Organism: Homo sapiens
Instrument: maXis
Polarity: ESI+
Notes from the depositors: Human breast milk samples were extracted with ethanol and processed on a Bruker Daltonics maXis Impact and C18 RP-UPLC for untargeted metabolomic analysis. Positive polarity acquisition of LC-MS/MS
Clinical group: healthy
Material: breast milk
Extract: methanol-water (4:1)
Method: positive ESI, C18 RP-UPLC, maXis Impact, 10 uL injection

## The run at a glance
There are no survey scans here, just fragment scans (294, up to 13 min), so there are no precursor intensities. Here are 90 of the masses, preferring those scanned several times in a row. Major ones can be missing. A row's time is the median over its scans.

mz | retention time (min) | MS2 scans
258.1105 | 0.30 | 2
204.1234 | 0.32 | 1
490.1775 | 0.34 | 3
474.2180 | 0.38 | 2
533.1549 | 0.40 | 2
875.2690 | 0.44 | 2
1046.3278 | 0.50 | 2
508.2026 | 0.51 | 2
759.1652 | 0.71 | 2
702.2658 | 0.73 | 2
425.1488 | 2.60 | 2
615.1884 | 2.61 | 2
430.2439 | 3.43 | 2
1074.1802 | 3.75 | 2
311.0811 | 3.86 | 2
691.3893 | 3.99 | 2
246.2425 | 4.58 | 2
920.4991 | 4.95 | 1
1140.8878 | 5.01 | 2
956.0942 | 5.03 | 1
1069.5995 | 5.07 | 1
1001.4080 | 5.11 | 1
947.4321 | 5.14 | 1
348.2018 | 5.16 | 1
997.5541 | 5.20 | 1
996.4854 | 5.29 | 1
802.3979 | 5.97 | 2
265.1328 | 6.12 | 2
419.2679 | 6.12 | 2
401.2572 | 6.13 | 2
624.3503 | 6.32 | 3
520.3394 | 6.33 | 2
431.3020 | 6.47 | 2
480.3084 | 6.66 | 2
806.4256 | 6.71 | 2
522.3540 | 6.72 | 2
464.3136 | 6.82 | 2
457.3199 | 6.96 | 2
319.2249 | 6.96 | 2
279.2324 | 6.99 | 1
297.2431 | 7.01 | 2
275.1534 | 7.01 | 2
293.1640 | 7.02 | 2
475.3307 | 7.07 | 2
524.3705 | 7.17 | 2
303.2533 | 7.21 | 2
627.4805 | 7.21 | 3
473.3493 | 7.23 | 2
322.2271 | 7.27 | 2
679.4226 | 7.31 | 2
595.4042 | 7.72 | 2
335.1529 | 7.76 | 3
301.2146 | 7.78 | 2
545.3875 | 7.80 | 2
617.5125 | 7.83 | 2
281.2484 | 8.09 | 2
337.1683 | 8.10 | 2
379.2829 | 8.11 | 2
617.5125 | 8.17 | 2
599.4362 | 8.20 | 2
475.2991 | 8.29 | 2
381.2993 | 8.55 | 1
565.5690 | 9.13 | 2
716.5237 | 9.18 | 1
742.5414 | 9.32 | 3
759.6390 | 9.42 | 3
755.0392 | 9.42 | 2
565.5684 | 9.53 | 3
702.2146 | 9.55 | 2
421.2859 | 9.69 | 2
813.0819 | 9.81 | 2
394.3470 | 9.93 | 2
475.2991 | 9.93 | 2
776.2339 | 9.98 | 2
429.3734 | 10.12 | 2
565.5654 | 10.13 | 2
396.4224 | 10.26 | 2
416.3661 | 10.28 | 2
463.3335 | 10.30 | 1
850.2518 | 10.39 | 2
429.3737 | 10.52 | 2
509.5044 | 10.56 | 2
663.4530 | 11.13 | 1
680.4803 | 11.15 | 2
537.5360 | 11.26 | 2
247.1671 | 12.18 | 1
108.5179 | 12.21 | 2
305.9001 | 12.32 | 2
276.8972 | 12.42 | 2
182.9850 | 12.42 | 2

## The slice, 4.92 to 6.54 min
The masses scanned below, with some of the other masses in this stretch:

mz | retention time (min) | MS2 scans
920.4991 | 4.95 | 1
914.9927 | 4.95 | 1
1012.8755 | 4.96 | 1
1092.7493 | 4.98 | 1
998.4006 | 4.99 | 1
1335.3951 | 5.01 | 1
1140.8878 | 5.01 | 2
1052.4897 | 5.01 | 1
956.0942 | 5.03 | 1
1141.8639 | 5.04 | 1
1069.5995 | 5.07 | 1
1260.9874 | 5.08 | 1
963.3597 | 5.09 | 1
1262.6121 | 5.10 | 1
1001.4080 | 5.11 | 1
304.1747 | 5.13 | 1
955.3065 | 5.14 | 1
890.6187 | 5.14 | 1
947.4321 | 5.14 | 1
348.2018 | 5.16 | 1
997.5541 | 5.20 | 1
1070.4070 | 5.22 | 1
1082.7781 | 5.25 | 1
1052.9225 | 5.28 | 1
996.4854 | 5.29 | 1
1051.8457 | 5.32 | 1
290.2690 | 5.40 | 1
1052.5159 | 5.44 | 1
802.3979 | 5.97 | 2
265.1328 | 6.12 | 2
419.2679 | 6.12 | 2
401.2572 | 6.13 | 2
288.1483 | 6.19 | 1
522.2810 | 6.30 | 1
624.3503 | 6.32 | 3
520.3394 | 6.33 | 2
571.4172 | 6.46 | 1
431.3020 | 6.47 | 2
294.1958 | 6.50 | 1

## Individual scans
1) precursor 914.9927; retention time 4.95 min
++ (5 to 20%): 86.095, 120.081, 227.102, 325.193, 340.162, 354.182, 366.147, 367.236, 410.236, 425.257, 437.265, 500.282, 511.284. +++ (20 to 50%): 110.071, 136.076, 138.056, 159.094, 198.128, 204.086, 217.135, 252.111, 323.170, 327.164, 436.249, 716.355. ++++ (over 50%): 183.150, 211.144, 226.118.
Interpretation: Low-mass fragments fit 138.056 C7H8NO2+, 120.081 C8H10N+.

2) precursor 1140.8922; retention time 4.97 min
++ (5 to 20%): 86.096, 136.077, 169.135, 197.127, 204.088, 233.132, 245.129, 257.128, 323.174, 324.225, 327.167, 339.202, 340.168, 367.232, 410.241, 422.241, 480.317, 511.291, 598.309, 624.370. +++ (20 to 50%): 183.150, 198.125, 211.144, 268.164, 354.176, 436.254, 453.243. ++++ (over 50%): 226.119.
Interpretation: Low-mass fragments fit 169.135 C9H17N2O+, 136.077 C8H10NO+, 86.096 C5H12N+.

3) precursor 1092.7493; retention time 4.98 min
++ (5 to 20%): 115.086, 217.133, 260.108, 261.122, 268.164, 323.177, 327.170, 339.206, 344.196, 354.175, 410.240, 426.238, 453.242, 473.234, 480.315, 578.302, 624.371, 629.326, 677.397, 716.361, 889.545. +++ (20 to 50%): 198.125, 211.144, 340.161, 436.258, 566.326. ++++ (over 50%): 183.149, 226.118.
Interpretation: Ion formula probably C53H98N13O11+.
Peak assignments: 198.125 C9H16N3O2+; 217.133 C11H15N5+•; 226.118 C8H14N6O2+•; 261.122 C10H13N8O+; 268.164 C9H18N9O+; 323.177 C20H23N2O2+; 339.206 C17H23N8+; 344.196 C15H22N9O+; 354.175 C10H24N7O7+; 629.326 C26H45N8O10+; 716.361 C27H48N12O11+•; 889.545 C44H73N8O11+

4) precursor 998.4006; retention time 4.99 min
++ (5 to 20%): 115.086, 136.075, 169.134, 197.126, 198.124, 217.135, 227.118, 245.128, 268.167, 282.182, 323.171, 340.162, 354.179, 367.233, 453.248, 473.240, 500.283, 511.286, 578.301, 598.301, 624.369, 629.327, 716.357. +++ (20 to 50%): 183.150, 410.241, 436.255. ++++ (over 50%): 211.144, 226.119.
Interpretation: Low-mass fragments fit 115.086 C5H11N2O+.

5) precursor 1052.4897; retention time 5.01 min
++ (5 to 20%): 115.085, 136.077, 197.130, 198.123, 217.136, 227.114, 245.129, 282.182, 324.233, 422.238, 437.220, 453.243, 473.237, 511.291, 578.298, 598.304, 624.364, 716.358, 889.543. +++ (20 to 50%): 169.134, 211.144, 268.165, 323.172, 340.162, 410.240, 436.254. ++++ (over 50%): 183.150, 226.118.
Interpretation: Low-mass fragments fit 136.077 C8H10NO+.

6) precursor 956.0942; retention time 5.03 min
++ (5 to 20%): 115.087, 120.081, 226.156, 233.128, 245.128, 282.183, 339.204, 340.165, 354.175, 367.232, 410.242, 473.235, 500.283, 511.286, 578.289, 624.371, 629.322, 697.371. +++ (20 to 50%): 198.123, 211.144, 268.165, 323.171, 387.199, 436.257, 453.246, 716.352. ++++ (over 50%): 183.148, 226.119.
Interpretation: Low-mass fragments fit 120.081 C8H10N+, 115.087 C5H11N2O+.

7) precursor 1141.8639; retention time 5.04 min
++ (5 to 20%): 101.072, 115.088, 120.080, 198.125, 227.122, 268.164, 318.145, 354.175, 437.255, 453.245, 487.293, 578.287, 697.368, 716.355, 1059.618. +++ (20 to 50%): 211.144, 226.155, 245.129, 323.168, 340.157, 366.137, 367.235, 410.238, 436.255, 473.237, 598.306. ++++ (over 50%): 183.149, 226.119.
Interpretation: Low-mass fragments fit 120.080 C8H10N+, 115.088 C5H11N2O+.

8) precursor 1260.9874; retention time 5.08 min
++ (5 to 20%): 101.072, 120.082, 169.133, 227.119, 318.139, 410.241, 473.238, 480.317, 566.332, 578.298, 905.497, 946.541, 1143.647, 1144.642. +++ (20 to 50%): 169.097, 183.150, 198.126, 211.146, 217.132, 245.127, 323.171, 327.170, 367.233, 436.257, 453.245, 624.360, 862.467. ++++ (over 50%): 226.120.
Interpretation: Low-mass fragments fit 120.082 C8H10N+.

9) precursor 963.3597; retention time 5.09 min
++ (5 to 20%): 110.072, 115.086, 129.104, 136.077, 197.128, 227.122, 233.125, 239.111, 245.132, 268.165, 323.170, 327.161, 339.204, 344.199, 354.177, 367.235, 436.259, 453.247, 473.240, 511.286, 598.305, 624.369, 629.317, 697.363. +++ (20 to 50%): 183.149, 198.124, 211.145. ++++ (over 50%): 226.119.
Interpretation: Low-mass fragments fit 115.086 C5H11N2O+.

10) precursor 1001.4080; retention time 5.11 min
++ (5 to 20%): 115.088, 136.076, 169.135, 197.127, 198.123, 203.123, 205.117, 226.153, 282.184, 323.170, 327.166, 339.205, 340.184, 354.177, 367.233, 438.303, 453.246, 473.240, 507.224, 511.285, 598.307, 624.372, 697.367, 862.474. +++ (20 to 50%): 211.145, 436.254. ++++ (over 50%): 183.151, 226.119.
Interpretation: Low-mass fragments fit 169.135 C9H17N2O+.

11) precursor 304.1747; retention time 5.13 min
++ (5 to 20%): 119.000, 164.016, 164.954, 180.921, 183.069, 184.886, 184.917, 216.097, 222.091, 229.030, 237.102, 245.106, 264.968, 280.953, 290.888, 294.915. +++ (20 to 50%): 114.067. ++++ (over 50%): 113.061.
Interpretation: Ion formula probably C14H26NO6+. This scan alone may not settle the call.

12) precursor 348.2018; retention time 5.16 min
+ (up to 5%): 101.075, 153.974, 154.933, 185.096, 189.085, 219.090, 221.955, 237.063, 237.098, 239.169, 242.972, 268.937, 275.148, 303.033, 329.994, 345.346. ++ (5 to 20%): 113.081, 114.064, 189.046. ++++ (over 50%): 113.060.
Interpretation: [M+NH4]+ of C16H26O7; best candidate, uncertain: Tetraethylene glycol dimethacrylate, C=C(C)C(=O)OCCOCCOCCOCCOC(=O)C(=C)C.
Candidates for C16H26O7 [M+NH4]+, with the chance of each: Tetraethylene glycol dimethacrylate, C=C(C)C(=O)OCCOCCOCCOCCOC(=O)C(=C)C 0.57; something else 0.43
Peak assignments: 113.060 C6H9O2+; 185.096 C13H13O+; 237.098 C9H17O7+

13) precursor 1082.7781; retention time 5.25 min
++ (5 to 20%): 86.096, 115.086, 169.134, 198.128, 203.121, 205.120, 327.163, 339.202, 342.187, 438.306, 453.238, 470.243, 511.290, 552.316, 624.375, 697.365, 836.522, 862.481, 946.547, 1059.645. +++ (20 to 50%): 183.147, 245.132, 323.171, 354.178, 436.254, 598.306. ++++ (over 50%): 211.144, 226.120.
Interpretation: Low-mass fragments fit 169.134 C9H17N2O+, 115.086 C5H11N2O+, 86.096 C5H12N+.

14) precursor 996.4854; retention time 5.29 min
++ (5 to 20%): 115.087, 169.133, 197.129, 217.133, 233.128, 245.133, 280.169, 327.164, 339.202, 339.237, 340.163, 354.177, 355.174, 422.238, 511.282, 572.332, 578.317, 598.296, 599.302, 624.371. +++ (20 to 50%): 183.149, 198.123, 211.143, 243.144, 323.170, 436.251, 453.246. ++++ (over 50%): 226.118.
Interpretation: Low-mass fragments fit 115.087 C5H11N2O+.

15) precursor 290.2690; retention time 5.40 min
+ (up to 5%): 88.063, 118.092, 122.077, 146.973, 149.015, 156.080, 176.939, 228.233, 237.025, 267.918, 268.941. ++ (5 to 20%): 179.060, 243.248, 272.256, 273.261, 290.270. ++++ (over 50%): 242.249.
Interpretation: Composition C16H36NO3+; not identified further. This scan alone may not settle the call.
Peak assignments: 242.249 C15H32NO+ (CH4O2 lost); 290.270 C16H36NO3+ precursor

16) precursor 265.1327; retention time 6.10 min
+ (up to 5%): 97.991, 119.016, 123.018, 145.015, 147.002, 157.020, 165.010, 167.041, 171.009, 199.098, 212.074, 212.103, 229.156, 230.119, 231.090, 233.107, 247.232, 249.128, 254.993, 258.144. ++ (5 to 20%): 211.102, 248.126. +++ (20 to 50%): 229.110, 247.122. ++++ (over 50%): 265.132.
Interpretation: Neutral losses: H2O to 247.122, 3 H2O to 211.102.

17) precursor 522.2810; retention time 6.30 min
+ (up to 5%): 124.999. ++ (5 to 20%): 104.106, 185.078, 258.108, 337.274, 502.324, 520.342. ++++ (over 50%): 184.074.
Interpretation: Tentatively the lipid LPS 18:2 (C24H44NO9P, [M+H]+). This scan alone may not settle the call.
Peak assignments: 184.074 C5H15NO4P+; 337.274 C21H37O3+

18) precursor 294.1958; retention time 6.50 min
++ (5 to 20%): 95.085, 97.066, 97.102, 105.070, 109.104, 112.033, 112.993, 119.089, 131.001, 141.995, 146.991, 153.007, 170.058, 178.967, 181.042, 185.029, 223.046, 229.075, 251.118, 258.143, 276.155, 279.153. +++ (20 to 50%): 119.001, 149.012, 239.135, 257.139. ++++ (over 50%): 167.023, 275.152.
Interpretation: Low-mass fragments fit 105.070 C8H9+, 97.102 C7H13+, 95.085 C7H11+.

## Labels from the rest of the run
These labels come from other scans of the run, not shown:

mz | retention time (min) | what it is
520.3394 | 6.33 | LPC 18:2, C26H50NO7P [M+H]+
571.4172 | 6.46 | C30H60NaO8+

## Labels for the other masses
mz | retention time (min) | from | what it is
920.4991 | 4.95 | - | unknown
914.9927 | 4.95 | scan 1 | unknown
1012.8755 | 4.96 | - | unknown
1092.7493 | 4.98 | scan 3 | tentatively C53H98N13O11+
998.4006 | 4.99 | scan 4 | unknown
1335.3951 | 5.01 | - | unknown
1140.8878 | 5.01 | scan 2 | unknown
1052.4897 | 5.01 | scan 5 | unknown
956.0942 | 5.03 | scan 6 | unknown
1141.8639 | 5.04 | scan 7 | unknown
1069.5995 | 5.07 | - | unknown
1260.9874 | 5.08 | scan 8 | unknown
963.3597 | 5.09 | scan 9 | unknown
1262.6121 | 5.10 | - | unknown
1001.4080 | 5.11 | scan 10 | unknown
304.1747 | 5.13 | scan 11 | tentatively C14H26NO6+
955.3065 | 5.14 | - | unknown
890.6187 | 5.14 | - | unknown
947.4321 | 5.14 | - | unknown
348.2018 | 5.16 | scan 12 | tentatively Tetraethylene glycol dimethacrylate, C16H26O7 [M+NH4]+, usually a lab contaminant
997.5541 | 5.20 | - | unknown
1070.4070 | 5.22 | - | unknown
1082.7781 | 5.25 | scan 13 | unknown
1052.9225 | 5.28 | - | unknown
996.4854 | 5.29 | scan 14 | unknown
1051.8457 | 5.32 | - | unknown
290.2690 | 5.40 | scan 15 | probably C16H36NO3+
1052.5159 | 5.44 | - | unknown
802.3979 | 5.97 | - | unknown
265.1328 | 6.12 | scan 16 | unknown
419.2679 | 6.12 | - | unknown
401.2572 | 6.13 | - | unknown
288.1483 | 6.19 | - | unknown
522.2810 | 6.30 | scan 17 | tentatively LPS 18:2, C24H44NO9P [M+H]+
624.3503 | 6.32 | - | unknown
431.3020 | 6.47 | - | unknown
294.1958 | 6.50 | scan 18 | unknown